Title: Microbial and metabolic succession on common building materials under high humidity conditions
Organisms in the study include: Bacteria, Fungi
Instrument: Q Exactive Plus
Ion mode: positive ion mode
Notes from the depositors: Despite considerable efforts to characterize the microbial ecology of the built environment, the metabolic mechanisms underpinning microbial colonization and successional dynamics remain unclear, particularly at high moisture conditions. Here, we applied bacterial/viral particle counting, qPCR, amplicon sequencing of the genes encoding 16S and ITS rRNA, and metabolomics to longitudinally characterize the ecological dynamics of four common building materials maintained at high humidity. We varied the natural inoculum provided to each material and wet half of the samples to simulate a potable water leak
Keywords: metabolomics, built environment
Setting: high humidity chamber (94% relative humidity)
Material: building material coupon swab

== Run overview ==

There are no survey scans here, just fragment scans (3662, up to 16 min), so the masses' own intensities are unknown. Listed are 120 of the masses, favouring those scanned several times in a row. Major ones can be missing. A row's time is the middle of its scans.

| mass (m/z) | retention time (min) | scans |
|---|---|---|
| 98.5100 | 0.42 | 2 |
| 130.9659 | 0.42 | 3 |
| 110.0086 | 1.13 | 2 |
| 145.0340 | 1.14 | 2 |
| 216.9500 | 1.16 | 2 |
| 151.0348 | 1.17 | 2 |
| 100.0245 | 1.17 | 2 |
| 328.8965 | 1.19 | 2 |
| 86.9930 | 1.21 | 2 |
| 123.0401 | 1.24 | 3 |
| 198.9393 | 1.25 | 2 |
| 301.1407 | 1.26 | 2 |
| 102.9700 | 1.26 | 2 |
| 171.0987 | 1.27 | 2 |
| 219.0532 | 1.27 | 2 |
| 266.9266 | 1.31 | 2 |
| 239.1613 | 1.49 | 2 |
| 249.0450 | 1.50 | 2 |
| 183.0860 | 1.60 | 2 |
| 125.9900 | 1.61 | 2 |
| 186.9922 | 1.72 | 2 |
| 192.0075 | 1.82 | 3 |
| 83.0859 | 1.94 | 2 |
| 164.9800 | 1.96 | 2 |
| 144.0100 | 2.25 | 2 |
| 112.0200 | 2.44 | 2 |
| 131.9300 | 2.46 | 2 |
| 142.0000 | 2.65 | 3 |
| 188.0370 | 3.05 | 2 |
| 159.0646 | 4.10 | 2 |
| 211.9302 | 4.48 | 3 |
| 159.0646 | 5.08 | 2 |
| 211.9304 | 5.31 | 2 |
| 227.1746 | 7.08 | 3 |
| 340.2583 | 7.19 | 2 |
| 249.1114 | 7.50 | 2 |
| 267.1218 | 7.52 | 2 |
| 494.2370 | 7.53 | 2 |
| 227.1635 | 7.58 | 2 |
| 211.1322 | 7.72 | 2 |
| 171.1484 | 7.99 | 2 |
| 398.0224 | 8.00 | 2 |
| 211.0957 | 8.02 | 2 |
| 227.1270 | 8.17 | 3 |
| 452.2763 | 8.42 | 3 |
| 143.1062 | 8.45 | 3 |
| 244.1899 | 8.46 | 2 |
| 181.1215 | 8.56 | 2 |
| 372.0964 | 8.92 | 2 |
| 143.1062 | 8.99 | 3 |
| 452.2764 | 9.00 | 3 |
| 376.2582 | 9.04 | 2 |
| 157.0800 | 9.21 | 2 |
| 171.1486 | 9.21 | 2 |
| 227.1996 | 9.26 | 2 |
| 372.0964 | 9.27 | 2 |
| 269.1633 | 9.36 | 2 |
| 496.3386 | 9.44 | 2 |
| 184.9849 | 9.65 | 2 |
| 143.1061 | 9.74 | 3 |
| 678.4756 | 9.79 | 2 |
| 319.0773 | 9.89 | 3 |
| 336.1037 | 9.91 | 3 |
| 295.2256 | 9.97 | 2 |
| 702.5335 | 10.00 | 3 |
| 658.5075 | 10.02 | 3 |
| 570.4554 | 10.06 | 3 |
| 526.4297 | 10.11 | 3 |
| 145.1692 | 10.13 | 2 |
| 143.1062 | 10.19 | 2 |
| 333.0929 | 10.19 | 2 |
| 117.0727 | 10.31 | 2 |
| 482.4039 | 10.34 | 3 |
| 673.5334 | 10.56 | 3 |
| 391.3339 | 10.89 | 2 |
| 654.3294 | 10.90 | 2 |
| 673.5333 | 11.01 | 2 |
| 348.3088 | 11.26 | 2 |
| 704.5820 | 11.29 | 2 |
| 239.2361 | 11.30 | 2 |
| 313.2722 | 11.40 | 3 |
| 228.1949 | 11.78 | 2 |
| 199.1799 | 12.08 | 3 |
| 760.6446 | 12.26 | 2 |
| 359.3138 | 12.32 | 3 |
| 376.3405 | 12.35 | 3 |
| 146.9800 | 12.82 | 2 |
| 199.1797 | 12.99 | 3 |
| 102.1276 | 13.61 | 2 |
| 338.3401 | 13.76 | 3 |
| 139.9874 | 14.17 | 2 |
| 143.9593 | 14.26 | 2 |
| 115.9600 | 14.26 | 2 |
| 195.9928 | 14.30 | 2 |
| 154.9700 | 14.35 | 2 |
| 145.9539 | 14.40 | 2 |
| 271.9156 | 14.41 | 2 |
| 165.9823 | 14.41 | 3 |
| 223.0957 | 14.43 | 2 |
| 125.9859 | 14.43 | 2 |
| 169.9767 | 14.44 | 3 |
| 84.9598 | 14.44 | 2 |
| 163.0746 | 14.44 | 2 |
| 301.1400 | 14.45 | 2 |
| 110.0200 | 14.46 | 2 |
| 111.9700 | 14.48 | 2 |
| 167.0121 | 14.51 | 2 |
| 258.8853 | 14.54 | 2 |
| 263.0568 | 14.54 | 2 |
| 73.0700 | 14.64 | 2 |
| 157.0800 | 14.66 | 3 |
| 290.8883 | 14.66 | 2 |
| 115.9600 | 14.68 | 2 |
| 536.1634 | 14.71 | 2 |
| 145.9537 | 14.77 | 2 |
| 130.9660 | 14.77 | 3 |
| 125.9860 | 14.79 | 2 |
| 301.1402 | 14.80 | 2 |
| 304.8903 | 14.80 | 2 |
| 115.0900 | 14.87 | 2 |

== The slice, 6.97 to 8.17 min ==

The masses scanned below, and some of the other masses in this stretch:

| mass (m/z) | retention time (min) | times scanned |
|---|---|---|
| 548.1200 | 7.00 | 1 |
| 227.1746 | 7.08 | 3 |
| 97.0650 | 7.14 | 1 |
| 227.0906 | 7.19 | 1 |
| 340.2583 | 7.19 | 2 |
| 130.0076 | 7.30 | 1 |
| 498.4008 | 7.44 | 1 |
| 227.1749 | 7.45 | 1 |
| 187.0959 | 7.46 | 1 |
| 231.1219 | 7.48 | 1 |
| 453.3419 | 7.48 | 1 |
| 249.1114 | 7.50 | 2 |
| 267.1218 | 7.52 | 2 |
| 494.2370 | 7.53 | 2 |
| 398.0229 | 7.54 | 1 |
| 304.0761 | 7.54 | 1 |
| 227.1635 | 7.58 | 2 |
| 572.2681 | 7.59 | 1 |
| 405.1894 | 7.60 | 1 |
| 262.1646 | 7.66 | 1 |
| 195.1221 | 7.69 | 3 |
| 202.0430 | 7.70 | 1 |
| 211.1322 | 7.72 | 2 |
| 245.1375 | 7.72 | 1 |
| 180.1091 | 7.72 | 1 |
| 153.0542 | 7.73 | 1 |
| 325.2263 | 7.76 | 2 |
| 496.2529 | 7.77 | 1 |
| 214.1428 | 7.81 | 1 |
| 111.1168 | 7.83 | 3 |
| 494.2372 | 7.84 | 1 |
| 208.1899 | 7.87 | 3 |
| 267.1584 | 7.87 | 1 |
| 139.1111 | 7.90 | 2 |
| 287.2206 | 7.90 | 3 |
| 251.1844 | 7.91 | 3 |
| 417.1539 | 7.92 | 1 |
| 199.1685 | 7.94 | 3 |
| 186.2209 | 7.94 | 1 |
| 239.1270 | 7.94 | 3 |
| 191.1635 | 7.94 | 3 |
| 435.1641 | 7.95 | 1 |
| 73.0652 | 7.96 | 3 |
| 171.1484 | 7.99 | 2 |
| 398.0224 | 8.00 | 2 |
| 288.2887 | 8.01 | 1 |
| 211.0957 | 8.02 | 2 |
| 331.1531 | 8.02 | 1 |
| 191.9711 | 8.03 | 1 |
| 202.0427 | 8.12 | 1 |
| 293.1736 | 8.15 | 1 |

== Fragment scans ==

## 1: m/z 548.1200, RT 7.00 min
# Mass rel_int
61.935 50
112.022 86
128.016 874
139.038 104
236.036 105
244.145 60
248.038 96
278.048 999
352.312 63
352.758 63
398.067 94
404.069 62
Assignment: Ranked ion formulas (unconfirmed): C25H26NO11S+ 0.11.

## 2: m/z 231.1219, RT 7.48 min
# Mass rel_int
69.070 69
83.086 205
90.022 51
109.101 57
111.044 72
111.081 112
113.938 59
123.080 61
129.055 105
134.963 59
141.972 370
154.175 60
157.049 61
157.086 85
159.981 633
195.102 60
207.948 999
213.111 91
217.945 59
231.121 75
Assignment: Ion formula C11H19O5+; adduct and structure open. This scan alone may not settle the call. Much of the strong signal is not assigned to this ion.

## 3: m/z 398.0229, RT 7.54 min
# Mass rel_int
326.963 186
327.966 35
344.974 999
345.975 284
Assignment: Ranked ion formulas (unconfirmed): C15H10F2N3O6S+ 0.08.

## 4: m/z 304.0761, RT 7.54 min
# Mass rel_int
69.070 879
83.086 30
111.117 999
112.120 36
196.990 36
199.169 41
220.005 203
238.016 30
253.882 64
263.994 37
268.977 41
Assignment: Low-mass fragments fit 69.070 C5H9+.

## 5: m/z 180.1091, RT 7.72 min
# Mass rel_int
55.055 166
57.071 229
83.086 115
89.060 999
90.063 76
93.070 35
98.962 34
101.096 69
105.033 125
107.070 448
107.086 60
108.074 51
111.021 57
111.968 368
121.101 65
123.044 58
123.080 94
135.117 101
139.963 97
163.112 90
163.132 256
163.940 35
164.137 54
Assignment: Low-mass fragments fit 107.070 C4H11O3+, 83.086 C6H11+.

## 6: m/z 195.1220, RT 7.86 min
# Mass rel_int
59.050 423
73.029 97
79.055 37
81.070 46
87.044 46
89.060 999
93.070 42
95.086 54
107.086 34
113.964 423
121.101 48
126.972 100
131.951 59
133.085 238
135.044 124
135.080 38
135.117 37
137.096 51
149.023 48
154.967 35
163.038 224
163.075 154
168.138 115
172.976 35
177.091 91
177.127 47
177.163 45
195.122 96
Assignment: C8H19O5+; most likely C8H18O5 as [M+H]+. No structure assigned. (p = 0.83).
Peaks: 195.122 precursor; 133.085 C6H13O3+ (C2H6O2 lost); 95.086 C7H11+; 93.070 C7H9+; 89.060 C4H9O2+; 87.044 C4H7O2+; 81.070 C6H9+; 73.029 C3H5O2+; 59.050 C3H7O+

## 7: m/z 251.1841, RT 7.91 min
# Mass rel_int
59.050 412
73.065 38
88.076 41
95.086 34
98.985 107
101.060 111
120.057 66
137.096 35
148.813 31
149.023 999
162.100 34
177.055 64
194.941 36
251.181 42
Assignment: Ion formula probably C12H27O5+. This spectrum alone may not be enough to confirm it. Much of the strong signal is not assigned to this ion.

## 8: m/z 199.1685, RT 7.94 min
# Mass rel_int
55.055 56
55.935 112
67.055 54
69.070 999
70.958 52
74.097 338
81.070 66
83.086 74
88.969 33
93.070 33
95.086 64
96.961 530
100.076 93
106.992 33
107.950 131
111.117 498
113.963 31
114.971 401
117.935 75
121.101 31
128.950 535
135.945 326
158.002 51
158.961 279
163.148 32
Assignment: C12H23O2+; most likely C12H22O2 as [M+H]+. No structure assigned. Much of the strong signal is not assigned to this ion.

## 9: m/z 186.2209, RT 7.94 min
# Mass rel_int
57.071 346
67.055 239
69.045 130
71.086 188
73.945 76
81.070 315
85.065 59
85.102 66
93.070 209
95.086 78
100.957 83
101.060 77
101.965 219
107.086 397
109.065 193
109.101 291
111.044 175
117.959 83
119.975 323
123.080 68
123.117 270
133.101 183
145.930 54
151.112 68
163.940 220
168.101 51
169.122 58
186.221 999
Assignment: Ion formula C12H28N+; adduct and structure open.

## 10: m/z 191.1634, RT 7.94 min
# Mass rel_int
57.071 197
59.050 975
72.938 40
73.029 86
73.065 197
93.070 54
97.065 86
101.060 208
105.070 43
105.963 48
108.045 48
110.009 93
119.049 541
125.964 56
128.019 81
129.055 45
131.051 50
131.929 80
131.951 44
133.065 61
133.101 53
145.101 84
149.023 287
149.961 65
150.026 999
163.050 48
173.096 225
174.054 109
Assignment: Ion formula probably C10H23O3+. Much of the strong signal is not assigned to this ion.

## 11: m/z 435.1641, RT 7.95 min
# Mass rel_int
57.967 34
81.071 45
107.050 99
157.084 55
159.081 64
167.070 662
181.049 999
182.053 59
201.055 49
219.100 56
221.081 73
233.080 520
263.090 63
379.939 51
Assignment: Tentatively Ciwujiatone, COc1cc(C(=O)C2COC(c3cc(OC)c(O)c(OC)c3)C2CO)cc(OC)c1O (C22H26O9, [M+H]+). (p = 0.63). Class: Furanoid lignans.
Ranked candidates for C22H26O9 [M+H]+: Ciwujiatone, COc1cc(C(=O)C2COC(c3cc(OC)c(O)c(OC)c3)C2CO)cc(OC)c1O 0.63; not listed 0.37
Peaks: 263.090 C14H15O5+; 233.080 C13H13O4+; 221.081 C12H13O4+; 219.100 C13H15O3+; 201.055 C12H9O3+; 181.049 C9H9O4+; 167.070 C9H11O3+; 159.081 C11H11O+; 107.050 C7H7O+; 81.071 C6H9+

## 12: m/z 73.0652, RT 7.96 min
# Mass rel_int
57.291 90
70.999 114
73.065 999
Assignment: Ion formula C4H9O+; adduct and structure open. This scan alone may not settle the call.

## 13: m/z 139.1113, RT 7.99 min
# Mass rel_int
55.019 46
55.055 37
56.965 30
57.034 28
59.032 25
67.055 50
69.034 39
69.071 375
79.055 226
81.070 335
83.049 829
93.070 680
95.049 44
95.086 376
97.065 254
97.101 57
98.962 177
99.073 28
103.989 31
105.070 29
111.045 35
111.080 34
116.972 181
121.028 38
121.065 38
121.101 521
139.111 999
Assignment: Ion formula C9H15O+; adduct and structure open. (p = 1.00).
Peaks: 139.111 precursor; 121.101 C9H13+ (H2O lost); 111.080 C7H11O+ (C2H4 lost); 97.101 C7H13+ (C2H2O lost); 97.065 C6H9O+ (C3H6 lost); 95.086 C7H11+ (C2H4O lost); 95.049 C6H7O+ (C3H8 lost); 93.070 C7H9+ (C2H6O lost); 83.049 C5H7O+ (C4H8 lost); 81.070 C6H9+ (C3H6O lost); 79.055 C6H7+ (C3H8O lost); 69.071 C5H9+ (C4H6O lost); 69.034 C4H5O+ (C5H10 lost); 67.055 C5H7+ (C4H8O lost); 55.055 C4H7+ (C5H8O lost); 55.019 C3H3O+ (C6H12 lost)

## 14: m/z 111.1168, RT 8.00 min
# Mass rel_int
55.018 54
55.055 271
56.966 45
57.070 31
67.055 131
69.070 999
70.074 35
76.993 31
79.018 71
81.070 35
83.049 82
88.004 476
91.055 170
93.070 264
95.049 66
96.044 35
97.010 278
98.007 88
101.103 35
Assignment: Ion formula C8H15+; adduct and structure open. (p = 1.00).
Peaks: 69.070 C5H9+ (C3H6 lost); 67.055 C5H7+ (C3H8 lost); 55.055 C4H7+ (C4H8 lost)

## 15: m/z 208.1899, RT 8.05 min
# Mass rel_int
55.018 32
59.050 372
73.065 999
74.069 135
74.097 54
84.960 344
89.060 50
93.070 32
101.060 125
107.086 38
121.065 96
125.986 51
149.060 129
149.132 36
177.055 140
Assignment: Ion formula probably C10H26NO3+. (p = 0.68).
Peaks: 101.060 C5H9O2+; 89.060 C4H9O2+; 73.065 C4H9O+; 59.050 C3H7O+

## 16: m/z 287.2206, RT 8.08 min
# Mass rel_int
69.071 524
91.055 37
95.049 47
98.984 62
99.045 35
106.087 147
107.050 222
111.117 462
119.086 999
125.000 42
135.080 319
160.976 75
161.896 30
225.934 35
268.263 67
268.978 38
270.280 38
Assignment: [M+H]+ of C16H30O4, probably 2,2,4-Trimethyl-1,3-pentadienol diisobutyrate, CC(C)C(=O)OCC(C)(C)C(OC(=O)C(C)C)C(C)C. (p = 0.80).
Ranked candidates for C16H30O4 [M+H]+: 2,2,4-Trimethyl-1,3-pentadienol diisobutyrate, CC(C)C(=O)OCC(C)(C)C(OC(=O)C(C)C)C(C)C 0.80; not listed 0.20
Peaks: 135.080 C9H11O+; 119.086 C9H11+; 111.117 C8H15+; 107.050 C7H7O+; 95.049 C6H7O+; 69.071 C5H9+

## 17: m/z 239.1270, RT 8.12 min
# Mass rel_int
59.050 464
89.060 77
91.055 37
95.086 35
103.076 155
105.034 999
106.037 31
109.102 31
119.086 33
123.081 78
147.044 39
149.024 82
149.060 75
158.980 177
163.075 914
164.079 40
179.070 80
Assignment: C13H19O4+; most likely C13H18O4 as [M+H]+. No structure assigned. (p = 0.97).
Ranked candidates for C13H18O4 [M+H]+: 2-[2-(2-methoxyethoxy)ethoxy]-1-phenylethanone, COCCOCCOCC(=O)c1ccccc1 0.14; 1-(2-hydroxypropoxy)propan-2-yl benzoate, CC(O)COCC(C)OC(=O)c1ccccc1 0.09; not listed 0.77
Peaks: 179.070 C10H11O3+ (C3H8O lost); 163.075 C10H11O2+ (C3H8O2 lost); 149.060 C9H9O2+ (C4H10O2 lost); 123.081 C8H11O+; 105.034 C7H5O+; 103.076 C5H11O2+; 89.060 C4H9O2+; 59.050 C3H7O+

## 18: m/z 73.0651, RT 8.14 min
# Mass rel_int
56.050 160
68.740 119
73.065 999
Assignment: Ion formula C4H9O+; adduct and structure open. This scan alone may not settle the call.

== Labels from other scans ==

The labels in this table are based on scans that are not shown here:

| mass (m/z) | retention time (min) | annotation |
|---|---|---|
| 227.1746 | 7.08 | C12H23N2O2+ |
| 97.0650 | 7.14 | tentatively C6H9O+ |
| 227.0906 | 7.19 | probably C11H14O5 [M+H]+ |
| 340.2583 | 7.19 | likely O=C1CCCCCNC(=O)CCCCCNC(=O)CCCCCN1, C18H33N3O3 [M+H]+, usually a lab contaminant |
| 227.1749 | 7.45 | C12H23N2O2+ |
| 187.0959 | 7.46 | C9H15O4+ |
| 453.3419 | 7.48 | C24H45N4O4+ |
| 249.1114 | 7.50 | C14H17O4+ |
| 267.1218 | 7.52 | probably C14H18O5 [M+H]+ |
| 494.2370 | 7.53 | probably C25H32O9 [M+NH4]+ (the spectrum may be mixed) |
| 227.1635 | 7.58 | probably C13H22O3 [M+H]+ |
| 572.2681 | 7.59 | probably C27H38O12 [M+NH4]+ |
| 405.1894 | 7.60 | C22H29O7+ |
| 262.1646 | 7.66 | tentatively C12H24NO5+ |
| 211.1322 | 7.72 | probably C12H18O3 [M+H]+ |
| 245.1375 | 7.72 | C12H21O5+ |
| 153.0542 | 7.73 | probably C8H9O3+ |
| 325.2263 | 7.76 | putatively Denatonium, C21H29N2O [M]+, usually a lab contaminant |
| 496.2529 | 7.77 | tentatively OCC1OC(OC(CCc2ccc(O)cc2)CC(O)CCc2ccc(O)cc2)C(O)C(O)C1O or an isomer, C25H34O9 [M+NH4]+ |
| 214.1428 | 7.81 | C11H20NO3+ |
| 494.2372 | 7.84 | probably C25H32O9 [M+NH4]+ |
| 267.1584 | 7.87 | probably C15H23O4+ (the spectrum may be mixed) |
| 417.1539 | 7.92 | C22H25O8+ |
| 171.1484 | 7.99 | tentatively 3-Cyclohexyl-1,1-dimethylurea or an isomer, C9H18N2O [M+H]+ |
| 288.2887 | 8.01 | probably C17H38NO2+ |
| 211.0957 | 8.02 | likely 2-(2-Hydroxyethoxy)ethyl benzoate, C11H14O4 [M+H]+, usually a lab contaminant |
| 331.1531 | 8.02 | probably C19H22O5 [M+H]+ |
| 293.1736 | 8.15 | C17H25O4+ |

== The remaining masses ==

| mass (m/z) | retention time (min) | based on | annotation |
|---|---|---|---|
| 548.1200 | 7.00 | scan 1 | unassigned |
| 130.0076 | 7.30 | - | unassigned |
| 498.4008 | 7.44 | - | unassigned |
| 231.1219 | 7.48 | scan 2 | probably C11H19O5+ (the spectrum may be mixed) |
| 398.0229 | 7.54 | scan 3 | unassigned |
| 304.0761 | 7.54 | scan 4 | unassigned |
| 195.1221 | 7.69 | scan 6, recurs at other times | probably C8H18O5 [M+H]+ (perhaps background, or a peak's tail) |
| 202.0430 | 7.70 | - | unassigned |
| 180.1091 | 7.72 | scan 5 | unassigned |
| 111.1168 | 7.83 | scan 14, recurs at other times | C8H15+ (perhaps background, or a peak's tail) |
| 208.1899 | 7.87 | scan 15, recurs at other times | tentatively C10H26NO3+ (perhaps background, or a peak's tail) |
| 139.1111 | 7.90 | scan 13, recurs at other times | C9H15O+ (perhaps background, or a peak's tail) |
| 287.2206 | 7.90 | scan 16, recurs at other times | likely 2,2,4-Trimethyl-1,3-pentadienol diisobutyrate, C16H30O4 [M+H]+, usually a lab contaminant (perhaps background, or a peak's tail) |
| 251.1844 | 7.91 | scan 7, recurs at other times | tentatively C12H27O5+ (the spectrum may be mixed) (perhaps background, or a peak's tail) |
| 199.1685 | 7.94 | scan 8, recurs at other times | probably C12H22O2 [M+H]+ (the spectrum may be mixed) (perhaps background, or a peak's tail) |
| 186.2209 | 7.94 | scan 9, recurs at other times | probably C12H28N+ (perhaps background, or a peak's tail) |
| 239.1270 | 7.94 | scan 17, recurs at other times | probably C13H18O4 [M+H]+ (perhaps background, or a peak's tail) |
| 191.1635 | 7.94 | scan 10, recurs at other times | tentatively C10H23O3+ (the spectrum may be mixed) (perhaps background, or a peak's tail) |
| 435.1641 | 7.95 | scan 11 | tentatively Ciwujiatone, C22H26O9 [M+H]+ |
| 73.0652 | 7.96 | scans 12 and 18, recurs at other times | probably C4H9O+ (perhaps background, or a peak's tail) |
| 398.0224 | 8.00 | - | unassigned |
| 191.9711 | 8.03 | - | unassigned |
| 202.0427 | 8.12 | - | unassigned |